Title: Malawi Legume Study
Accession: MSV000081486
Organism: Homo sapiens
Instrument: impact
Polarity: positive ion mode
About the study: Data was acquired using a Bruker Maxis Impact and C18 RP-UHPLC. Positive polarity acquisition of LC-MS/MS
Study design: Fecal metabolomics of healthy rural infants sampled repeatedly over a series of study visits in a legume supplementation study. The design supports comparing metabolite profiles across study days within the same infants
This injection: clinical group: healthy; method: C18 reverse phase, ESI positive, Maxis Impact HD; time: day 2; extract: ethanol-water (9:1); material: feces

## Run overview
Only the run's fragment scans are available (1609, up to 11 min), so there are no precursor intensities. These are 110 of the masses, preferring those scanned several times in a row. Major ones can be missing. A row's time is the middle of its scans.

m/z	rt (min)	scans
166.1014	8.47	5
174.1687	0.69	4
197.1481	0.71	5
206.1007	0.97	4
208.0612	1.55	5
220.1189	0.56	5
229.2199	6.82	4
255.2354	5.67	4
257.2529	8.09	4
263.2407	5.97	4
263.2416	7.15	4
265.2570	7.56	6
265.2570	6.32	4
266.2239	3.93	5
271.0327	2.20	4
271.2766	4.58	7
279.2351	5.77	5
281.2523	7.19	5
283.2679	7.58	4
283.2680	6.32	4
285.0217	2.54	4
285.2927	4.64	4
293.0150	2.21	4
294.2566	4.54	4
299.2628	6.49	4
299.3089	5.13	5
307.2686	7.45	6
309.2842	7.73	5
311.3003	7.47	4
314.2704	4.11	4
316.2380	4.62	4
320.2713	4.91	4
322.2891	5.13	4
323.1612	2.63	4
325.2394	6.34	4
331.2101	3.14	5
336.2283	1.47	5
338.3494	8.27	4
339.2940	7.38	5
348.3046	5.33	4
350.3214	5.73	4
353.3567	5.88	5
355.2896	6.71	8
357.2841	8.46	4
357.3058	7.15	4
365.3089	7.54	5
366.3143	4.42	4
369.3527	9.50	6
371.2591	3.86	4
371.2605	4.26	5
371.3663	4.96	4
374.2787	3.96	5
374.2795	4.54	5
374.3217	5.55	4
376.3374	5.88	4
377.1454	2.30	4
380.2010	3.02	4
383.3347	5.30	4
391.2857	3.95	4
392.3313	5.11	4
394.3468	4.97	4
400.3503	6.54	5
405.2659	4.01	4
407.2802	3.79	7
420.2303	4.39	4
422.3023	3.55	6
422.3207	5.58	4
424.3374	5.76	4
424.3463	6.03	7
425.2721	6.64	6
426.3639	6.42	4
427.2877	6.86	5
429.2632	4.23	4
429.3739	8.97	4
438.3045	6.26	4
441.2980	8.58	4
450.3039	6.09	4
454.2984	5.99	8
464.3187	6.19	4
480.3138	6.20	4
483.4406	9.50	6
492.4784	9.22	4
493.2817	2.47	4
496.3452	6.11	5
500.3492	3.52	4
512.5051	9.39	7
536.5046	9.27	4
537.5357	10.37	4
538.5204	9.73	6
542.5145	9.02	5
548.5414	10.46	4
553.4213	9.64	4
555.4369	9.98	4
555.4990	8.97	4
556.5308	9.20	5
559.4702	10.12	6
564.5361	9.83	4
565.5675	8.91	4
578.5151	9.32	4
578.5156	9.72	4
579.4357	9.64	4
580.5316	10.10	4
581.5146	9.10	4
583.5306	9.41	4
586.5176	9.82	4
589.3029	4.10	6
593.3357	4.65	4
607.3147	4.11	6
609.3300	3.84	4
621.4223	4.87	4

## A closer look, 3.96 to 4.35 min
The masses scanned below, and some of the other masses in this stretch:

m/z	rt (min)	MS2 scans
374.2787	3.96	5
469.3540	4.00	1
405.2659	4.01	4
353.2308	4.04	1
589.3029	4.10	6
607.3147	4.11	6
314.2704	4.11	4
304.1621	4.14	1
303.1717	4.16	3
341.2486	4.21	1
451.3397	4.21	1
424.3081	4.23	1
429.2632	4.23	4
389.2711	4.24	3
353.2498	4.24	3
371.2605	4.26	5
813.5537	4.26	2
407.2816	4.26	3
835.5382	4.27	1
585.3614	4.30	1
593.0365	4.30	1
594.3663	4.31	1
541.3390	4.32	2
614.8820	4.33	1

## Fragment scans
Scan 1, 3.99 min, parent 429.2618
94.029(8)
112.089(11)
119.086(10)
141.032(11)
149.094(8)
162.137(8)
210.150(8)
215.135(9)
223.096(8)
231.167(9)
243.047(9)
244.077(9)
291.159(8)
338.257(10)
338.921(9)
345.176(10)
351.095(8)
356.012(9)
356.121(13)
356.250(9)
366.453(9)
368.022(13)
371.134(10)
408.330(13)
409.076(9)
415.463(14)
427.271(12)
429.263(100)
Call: Ion formula C24H38NaO5+; adduct and structure open. Another ion of the same compound would help confirm this.

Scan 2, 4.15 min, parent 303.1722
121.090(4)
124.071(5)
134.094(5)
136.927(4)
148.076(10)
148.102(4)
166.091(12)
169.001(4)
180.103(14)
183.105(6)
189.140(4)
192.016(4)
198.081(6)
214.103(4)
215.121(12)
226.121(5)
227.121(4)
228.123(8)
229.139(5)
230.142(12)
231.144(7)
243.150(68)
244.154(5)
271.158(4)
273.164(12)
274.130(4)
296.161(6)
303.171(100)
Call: Ion C17H23N2O3+, likely [M+H]+ of C17H22N2O3; structure open. This scan alone may not settle the call. Estimated probability 0.89.
Ranked candidates for C17H22N2O3 [M+H]+:
CCC1=C(C)C(=O)NC1=Cc1[nH]c(C)c(CCC(=O)O)c1C 19%
CCC1=C(C)C(=O)NC1=Cc1cc(C)c(CCCC(=O)O)[nH]1 9%
CCC1=C(CC)C(=Cc2[nH]cc(CCC(=O)O)c2C)NC1=O 9%
CC=C1C(=Cc2[nH]cc(CCC(=O)OC)c2C)NC(=O)C1C 8%
CCC1=C(C)C(=Cc2[nH]cc(CCC(=O)OC)c2C)NC1=O 4%
not listed 51%
Assigned peaks:
m/z 303.171 precursor
m/z 243.150 C15H19N2O+ loss of C2H4O2
m/z 189.140 C12H17N2+ loss of C5H6O3
m/z 180.103 C10H14NO2+ loss of C7H9NO
m/z 148.076 C9H10NO+ loss of C8H13NO2

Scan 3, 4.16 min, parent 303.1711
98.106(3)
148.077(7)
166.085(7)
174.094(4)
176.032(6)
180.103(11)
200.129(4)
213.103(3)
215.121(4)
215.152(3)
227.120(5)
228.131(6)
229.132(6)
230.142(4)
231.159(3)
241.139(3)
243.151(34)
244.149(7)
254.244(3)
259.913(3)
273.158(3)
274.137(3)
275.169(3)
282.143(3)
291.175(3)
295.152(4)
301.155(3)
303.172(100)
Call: Tentative composition C17H23N2O3+. Estimated probability 0.56.
Assigned peaks:
m/z 303.172 precursor
m/z 273.158 C16H21N2O2+ loss of CH2O
m/z 243.151 C15H19N2O+ loss of C2H4O2
m/z 229.132 C14H17N2O+ loss of C3H6O2
m/z 227.120 C14H15N2O+ loss of C3H8O2
m/z 213.103 C13H13N2O+ loss of C4H10O2
m/z 200.129 C10H18NO3+ loss of C7H5N
m/z 180.103 C10H14NO2+ loss of C7H9NO
m/z 166.085 C9H12NO2+ loss of C8H11NO

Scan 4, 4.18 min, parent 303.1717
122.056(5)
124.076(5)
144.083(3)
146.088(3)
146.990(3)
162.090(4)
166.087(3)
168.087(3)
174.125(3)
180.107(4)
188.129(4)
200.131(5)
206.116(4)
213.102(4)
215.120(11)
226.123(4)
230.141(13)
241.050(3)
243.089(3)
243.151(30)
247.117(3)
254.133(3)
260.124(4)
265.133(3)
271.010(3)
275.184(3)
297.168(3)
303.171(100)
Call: [M+H]+ of C17H22N2O3; a weak lead is CCC1=C(C)C(=O)NC1=Cc1[nH]c(C)c(CCC(=O)O)c1C or something close to it. This scan alone may not settle the call. Estimated probability 0.50.
Ranked candidates for C17H22N2O3 [M+H]+:
CCC1=C(C)C(=O)NC1=Cc1[nH]c(C)c(CCC(=O)O)c1C 21%
CCC1=C(CC)C(=Cc2[nH]cc(CCC(=O)O)c2C)NC1=O 8%
CCC1=C(C)C(=O)NC1=Cc1cc(C)c(CCCC(=O)O)[nH]1 6%
CCC1=C(C)C(=Cc2[nH]cc(CCC(=O)OC)c2C)NC1=O 5%
CCC1=C(C)C(=O)NC1=Cc1[nH]cc(CCC(=O)OC)c1C 3%
not listed 57%
Assigned peaks:
m/z 303.171 precursor
m/z 243.151 C15H19N2O+ loss of C2H4O2
m/z 226.123 C15H16NO+ loss of C2H7NO2
m/z 213.102 C13H13N2O+ loss of C4H10O2
m/z 206.116 C12H16NO2+ loss of C5H7NO
m/z 188.129 C9H18NO3+ loss of C8H5N
m/z 166.087 C9H12NO2+ loss of C8H11NO
m/z 162.090 C10H12NO+ loss of C7H11NO2
m/z 124.076 C7H10NO+ loss of C10H13NO2

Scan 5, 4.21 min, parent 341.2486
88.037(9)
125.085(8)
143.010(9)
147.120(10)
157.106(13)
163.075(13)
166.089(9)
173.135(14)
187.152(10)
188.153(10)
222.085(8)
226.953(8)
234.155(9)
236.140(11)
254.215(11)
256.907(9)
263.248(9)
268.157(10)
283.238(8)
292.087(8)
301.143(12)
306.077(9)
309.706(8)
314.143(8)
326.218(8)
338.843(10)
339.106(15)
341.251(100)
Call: Tentative composition C23H33O2+. This scan alone may not settle the call.

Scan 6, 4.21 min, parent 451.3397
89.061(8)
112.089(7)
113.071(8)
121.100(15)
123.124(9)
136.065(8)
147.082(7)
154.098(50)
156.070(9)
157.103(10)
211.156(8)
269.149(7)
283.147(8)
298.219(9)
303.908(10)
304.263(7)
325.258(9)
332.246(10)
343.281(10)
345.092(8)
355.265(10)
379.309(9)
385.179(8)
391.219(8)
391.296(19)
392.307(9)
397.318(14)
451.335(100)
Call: Ion formula C27H47O5+; adduct and structure open. This scan alone may not settle the call.

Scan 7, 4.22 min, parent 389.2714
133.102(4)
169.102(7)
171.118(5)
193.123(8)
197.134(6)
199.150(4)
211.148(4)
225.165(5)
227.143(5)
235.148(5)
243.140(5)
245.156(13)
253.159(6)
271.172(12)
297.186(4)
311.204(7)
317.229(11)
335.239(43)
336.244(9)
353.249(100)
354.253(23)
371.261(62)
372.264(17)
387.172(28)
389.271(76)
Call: Ion formula C24H37O4+; adduct and structure open. Estimated probability 1.00.
Assigned peaks:
m/z 389.271 precursor
m/z 371.261 C24H35O3+ loss of H2O
m/z 353.249 C24H33O2+ loss of 2 H2O
m/z 335.239 C24H31O+ loss of 3 H2O
m/z 317.229 C24H29+
m/z 245.156 C16H21O2+ loss of C8H16O2
m/z 243.140 C16H19O2+ loss of C8H18O2
m/z 227.143 C16H19O+ loss of C8H18O3
m/z 225.165 C17H21+ loss of C7H16O4
m/z 211.148 C16H19+ loss of C8H18O4
m/z 199.150 C15H19+ loss of C9H18O4
m/z 197.134 C15H17+ loss of C9H20O4
m/z 193.123 C12H17O2+ loss of C12H20O2
m/z 171.118 C13H15+
m/z 169.102 C13H13+
m/z 133.102 C10H13+

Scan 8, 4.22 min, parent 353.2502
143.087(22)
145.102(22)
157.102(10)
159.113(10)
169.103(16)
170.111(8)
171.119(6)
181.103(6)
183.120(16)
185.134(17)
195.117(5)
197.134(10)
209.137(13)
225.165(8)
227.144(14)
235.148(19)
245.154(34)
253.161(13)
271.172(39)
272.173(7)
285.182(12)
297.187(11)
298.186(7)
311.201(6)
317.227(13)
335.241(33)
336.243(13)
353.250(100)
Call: Ion formula C24H33O2+; adduct and structure open. Estimated probability 1.00. Class: Steroids and steroid derivatives. Possibly formed in the source.
Assigned peaks:
m/z 353.250 precursor
m/z 317.227 C24H29+ loss of 2 H2O
m/z 311.201 C21H27O2+ loss of C3H6
m/z 297.187 C20H25O2+ loss of C4H8
m/z 285.182 C19H25O2+ loss of C5H8
m/z 271.172 C18H23O2+ loss of C6H10
m/z 253.161 C18H21O+ loss of C6H12O
m/z 245.154 C16H21O2+ loss of C8H12
m/z 235.148 C18H19+ loss of C6H14O2
m/z 227.144 C16H19O+ loss of C8H14O
m/z 225.165 C17H21+ loss of C7H12O2
m/z 197.134 C15H17+ loss of C9H16O2
m/z 195.117 C15H15+ loss of C9H18O2
m/z 185.134 C14H17+ loss of C10H16O2
m/z 157.102 C12H13+ loss of C12H20O2
m/z 145.102 C11H13+
m/z 143.087 C11H11+

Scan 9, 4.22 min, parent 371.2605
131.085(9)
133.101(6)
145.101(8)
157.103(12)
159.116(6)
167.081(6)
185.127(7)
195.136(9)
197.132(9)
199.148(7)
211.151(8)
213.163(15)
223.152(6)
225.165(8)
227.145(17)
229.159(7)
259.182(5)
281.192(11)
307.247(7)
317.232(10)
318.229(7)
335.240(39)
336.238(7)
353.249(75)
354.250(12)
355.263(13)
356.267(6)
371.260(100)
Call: Tentative composition C24H35O3+. Possibly formed in the source. Estimated probability 0.88.
Assigned peaks:
m/z 371.260 precursor
m/z 353.249 C24H33O2+ loss of H2O
m/z 335.240 C24H31O+ loss of 2 H2O
m/z 281.192 C20H25O+ loss of C4H10O2
m/z 229.159 C16H21O+ loss of C8H14O2
m/z 227.145 C16H19O+ loss of C8H16O2
m/z 225.165 C17H21+ loss of C7H14O3
m/z 213.163 C16H21+ loss of C8H14O3
m/z 199.148 C15H19+ loss of C9H16O3
m/z 197.132 C15H17+ loss of C9H18O3
m/z 195.136 C12H19O2+ loss of C12H16O
m/z 159.116 C12H15+
m/z 145.101 C11H13+
m/z 133.101 C10H13+
m/z 131.085 C10H11+

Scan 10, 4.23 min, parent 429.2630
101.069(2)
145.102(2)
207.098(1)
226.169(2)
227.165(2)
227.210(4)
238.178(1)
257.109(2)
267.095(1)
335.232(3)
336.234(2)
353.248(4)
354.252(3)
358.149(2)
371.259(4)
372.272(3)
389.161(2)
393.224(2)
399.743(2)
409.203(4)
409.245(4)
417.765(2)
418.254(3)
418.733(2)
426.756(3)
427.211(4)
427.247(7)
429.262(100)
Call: Tentative composition C24H38NaO5+. This scan alone may not settle the call.

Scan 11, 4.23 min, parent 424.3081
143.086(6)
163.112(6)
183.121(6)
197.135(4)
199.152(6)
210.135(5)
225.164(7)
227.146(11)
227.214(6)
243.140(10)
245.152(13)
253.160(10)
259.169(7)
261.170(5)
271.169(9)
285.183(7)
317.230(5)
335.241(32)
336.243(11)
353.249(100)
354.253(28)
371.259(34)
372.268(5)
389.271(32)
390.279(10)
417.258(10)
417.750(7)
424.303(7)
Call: [M+NH4]+ of C24H38O5; probably 7-Ketodeoxycholic acid, CC(CCC(=O)O)C1CCC2C3C(=O)CC4CC(O)CCC4(C)C3CC(O)C12C or a near isomer. Estimated probability 0.80. Class: Steroids and steroid derivatives.
Ranked candidates for C24H38O5 [M+NH4]+:
7-Ketodeoxycholic acid, CC(CCC(=O)O)C1CCC2C3C(=O)CC4CC(O)CCC4(C)C3CC(O)C12C 44%
not listed 56%
Assigned peaks:
m/z 424.303 precursor
m/z 389.271 C24H37O4+ loss of H2O + NH3
m/z 371.259 C24H35O3+ loss of 2 H2O + NH3
m/z 353.249 C24H33O2+
m/z 317.230 C17H33O5+ loss of C7H9N
m/z 261.170 C13H25O5+ loss of C11H17N
m/z 225.164 C17H21+
m/z 210.135 C8H20NO5+
m/z 163.112 C11H15O+
m/z 143.086 C11H11+

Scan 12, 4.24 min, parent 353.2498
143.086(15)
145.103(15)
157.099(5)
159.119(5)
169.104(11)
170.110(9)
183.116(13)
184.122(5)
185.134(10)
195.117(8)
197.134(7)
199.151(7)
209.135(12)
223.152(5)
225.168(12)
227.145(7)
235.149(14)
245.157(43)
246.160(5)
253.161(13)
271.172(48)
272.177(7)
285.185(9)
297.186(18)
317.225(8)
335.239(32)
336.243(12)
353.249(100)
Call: Ion formula C24H33O2+; adduct and structure open. Possibly formed in the source.

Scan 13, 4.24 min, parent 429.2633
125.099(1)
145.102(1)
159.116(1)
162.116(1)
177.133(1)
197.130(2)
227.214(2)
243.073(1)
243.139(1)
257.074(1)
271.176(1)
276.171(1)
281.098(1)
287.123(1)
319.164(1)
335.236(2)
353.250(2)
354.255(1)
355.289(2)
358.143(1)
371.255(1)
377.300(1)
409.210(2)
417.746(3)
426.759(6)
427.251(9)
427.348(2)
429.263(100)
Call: Appears at about the same time as scan 11, and the two masses fit one molecule, C24H38O5, as [M+NH4]+ there and [M+Na]+ here. So this ion is probably C24H38NaO5+.

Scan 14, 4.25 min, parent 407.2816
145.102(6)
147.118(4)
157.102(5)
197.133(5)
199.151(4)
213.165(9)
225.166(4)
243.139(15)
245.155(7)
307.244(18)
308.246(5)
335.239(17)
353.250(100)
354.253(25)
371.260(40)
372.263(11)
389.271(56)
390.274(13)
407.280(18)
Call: Appears at about the same time as scan 11, and the two masses fit one molecule, C24H38O5, as [M+NH4]+ there and [M+H]+ here. Without that clue: Tentative: 3-alpha-7-beta-12-keto (C24H38O5, [M+H]+), O=C(O)CCC(C)C1CCC2C3C(O)CC4CC(O)CCC4(C)C3CC(=O)C12C, or a close isomer. The spectrum does not separate it from 7-Ketodeoxycholic acid (CC(CCC(=O)O)C1CCC2C3C(=O)CC4CC(O)CCC4(C)C3CC(O)C12C). Compound class: Lipids and lipid-like molecules > Steroids and steroid derivatives.
Assigned peaks:
m/z 407.280 precursor
m/z 389.271 C24H37O4+ loss of H2O
m/z 371.260 C24H35O3+ loss of 2 H2O
m/z 353.250 C24H33O2+ loss of 3 H2O
m/z 335.239 C24H31O+
m/z 307.244 C23H31+
m/z 245.155 C16H21O2+ loss of C8H18O3
m/z 213.165 C16H21+ loss of C8H18O5
m/z 197.133 C15H17+
m/z 157.102 C12H13+
m/z 147.118 C11H15+
m/z 145.102 C11H13+

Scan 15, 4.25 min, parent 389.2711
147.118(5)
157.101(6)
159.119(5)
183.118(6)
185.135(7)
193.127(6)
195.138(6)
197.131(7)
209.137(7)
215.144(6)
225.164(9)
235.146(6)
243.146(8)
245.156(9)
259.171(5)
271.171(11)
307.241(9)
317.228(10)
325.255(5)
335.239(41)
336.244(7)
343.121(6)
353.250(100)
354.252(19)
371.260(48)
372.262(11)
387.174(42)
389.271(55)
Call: Comes out with scan 11, and the two masses fit one molecule, C24H38O5, as [M+NH4]+ there and [M+H-H2O]+ here. Tentatively 7-Ketodeoxycholic acid, CC(CCC(=O)O)C1CCC2C3C(=O)CC4CC(O)CCC4(C)C3CC(O)C12C (C24H38O5, [M+H-H2O]+). Estimated probability 0.69.
Ranked candidates:
7-Ketodeoxycholic acid, CC(CCC(=O)O)C1CCC2C3C(=O)CC4CC(O)CCC4(C)C3CC(O)C12C as [M+H-H2O]+ 69%
CC(CCC(=O)O)C1CCC2C3=CCC4CC(O)CCC4(C)C3=CC(O)C21C as [M+H]+ 4%
not listed 27%
Assigned peaks:
m/z 389.271 precursor
m/z 371.260 C24H35O3+ loss of H2O
m/z 353.250 C24H33O2+ loss of 2 H2O
m/z 335.239 C24H31O+ loss of 3 H2O
m/z 325.255 C23H33O+ loss of CH2O2 + H2O
m/z 317.228 C24H29+
m/z 307.241 C23H31+
m/z 271.171 C18H23O2+ loss of C6H14O2
m/z 259.171 C17H23O2+ loss of C7H14O2
m/z 245.156 C16H21O2+ loss of C8H16O2
m/z 225.164 C17H21+ loss of C7H16O4
m/z 215.144 C15H19O+ loss of C9H18O3
m/z 195.138 C12H19O2+ loss of C12H18O2
m/z 183.118 C14H15+
m/z 157.101 C12H13+
m/z 147.118 C11H15+

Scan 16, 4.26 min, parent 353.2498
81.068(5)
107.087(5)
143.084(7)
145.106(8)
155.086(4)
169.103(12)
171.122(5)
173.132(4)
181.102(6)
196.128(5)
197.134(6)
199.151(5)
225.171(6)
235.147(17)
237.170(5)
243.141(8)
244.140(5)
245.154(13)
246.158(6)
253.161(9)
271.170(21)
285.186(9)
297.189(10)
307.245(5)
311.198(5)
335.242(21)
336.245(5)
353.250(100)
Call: Ion formula C24H33O2+; adduct and structure open. This scan alone may not settle the call.

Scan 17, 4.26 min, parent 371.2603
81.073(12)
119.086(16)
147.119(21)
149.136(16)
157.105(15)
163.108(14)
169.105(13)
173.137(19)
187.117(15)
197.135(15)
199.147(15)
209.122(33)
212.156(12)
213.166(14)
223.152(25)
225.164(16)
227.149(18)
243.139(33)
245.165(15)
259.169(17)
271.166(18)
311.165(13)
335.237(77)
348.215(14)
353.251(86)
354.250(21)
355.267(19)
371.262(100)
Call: Elutes with scan 11, and together they fit one molecule, C24H38O5, as [M+NH4]+ there and [M+H-2H2O]+ here. The ion is then C24H35O3+.

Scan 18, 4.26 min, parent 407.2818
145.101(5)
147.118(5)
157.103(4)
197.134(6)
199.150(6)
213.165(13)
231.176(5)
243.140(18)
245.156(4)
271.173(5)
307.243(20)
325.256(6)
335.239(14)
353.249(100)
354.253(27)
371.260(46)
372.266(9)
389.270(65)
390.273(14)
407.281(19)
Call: Appears at about the same time as scan 11, and the two masses fit one molecule, C24H38O5, as [M+NH4]+ there and [M+H]+ here. Without that clue: Formula C24H38O5, ion [M+H]+. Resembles 3-alpha-7-beta-12-keto (CC(CCC(=O)O)C1CCC2C3C(O)CC4CC(O)CCC4(C)C3CC(=O)C12C) but not peak for peak; possibly an isomer. Compound class: Lipids and lipid-like molecules / Steroids and steroid derivatives.
Assigned peaks:
m/z 407.281 precursor
m/z 389.270 C24H37O4+ loss of H2O
m/z 371.260 C24H35O3+ loss of 2 H2O
m/z 353.249 C24H33O2+ loss of 3 H2O
m/z 335.239 C24H31O+
m/z 307.243 C23H31+
m/z 245.156 C16H21O2+ loss of C8H18O3
m/z 231.176 C16H23O+ loss of C8H16O4
m/z 213.165 C16H21+ loss of C8H18O5
m/z 199.150 C15H19+
m/z 197.134 C15H17+
m/z 157.103 C12H13+
m/z 147.118 C11H15+
m/z 145.101 C11H13+

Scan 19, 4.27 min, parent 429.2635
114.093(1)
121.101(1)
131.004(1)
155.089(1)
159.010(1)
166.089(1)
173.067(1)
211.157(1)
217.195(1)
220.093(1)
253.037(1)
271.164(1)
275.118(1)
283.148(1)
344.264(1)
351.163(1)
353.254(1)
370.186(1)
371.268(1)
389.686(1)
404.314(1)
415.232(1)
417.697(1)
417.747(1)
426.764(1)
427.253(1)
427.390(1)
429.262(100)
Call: Elutes with scan 11, and together they fit one molecule, C24H38O5, as [M+NH4]+ there and [M+Na]+ here. The ion is then C24H38NaO5+.

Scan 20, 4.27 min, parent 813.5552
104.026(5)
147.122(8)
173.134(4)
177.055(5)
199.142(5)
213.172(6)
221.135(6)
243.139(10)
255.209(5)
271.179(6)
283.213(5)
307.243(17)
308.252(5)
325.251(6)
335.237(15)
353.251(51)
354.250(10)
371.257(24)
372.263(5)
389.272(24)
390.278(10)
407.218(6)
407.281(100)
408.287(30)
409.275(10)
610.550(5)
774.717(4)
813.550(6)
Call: Elutes with scan 11, and the two masses fit one molecule, C24H38O5, as [M+NH4]+ there and [2M+H]+ here. That would make the ion C48H77O10+.
Assigned peaks:
m/z 813.550 precursor
m/z 409.275 C27H37O3+
m/z 407.281 C24H39O5+
m/z 407.218 C26H31O4+
m/z 389.272 C24H37O4+
m/z 371.257 C24H35O3+
m/z 335.237 C24H31O+
m/z 325.251 C23H33O+
m/z 307.243 C23H31+
m/z 255.209 C19H27+
m/z 243.139 C16H19O2+
m/z 177.055 C10H9O3+

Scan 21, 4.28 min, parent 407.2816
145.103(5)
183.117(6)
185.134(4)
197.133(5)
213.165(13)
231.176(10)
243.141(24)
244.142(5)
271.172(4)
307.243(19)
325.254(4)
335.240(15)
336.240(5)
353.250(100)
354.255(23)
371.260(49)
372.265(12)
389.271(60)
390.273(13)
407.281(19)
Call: Appears at about the same time as scan 11, and together they fit one molecule, C24H38O5, as [M+NH4]+ there and [M+H]+ here. Without that clue: [M+H]+ of C24H38O5. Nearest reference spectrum 3-alpha-7-beta-12-keto, CC(CCC(=O)O)C1CCC2C3C(O)CC4CC(O)CCC4(C)C3CC(=O)C12C; the fit is partial, so an isomer is as likely. The isomer 7-Ketodeoxycholic acid (CC(CCC(=O)O)C1CCC2C3C(=O)CC4CC(O)CCC4(C)C3CC(O)C12C) fits about as well.
Assigned peaks:
m/z 407.281 precursor
m/z 389.271 C24H37O4+ loss of H2O
m/z 371.260 C24H35O3+ loss of 2 H2O
m/z 353.250 C24H33O2+ loss of 3 H2O
m/z 335.240 C24H31O+
m/z 325.254 C23H33O+
m/z 307.243 C23H31+
m/z 231.176 C16H23O+ loss of C8H16O4
m/z 213.165 C16H21+ loss of C8H18O5
m/z 197.133 C15H17+
m/z 185.134 C14H17+
m/z 183.117 C14H15+

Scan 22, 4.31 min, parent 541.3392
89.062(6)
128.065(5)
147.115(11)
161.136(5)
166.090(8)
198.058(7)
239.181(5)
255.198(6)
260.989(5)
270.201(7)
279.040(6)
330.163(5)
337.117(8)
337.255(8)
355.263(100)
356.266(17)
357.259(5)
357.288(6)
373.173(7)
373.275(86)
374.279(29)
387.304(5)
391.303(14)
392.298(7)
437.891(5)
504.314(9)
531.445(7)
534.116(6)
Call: Ion formula C29H49O9+; adduct and structure open. Estimated probability 0.94. Class: Steroids and steroid derivatives.
Assigned peaks:
m/z 373.275 C24H37O3+ loss of C5H12O6
m/z 239.181 C18H23+

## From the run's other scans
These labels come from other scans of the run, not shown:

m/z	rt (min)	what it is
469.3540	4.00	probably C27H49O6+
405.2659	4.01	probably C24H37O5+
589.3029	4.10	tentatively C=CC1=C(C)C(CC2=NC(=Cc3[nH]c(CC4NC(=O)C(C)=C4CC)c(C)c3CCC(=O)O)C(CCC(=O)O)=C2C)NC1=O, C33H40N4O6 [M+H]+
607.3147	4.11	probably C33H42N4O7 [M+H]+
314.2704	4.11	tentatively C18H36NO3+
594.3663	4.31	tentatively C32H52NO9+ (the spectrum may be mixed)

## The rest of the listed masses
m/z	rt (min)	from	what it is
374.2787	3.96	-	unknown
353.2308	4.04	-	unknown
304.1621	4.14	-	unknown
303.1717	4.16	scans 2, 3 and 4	tentatively CCC1=C(C)C(=O)NC1=Cc1[nH]c(C)c(CCC(=O)O)c1C or an isomer, C17H22N2O3 [M+H]+
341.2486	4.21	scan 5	tentatively C23H33O2+
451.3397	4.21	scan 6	probably C27H47O5+
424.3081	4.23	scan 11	likely 7-Ketodeoxycholic acid or an isomer, C24H38O5 [M+NH4]+
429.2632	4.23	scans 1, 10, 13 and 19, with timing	probably [M+Na]+ of the molecule that gives 424.3081 (likely 7-Ketodeoxycholic acid or an isomer)
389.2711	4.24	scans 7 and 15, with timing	probably [M+H-H2O]+ of the molecule that gives 424.3081 (likely 7-Ketodeoxycholic acid or an isomer)
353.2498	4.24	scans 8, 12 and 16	C24H33O2+
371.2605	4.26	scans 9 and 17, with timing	probably [M+H-2H2O]+ of the molecule that gives 424.3081 (likely 7-Ketodeoxycholic acid or an isomer)
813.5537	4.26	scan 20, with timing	probably [2M+H]+ of the molecule that gives 424.3081 (likely 7-Ketodeoxycholic acid or an isomer)
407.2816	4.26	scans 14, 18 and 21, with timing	tentatively 3-alpha-7-beta-12-keto or an isomer, C24H38O5 [M+H]+, though it may just be [M+H]+ of the molecule that gives 424.3081 (likely 7-Ketodeoxycholic acid or an isomer)
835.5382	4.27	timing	probably [2M+Na]+ of the molecule that gives 424.3081 (likely 7-Ketodeoxycholic acid or an isomer)
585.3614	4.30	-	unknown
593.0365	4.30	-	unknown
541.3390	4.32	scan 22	C29H49O9+
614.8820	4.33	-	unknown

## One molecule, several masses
- At 4.23 min, 6 masses probably come from one molecule, likely 7-Ketodeoxycholic acid or an isomer (C24H38O5): 424.3081 [M+NH4]+, 429.2632 [M+Na]+, 389.2711 [M+H-H2O]+, 371.2605 [M+H-2H2O]+, 813.5537 [2M+H]+ and 835.5382 [2M+Na]+.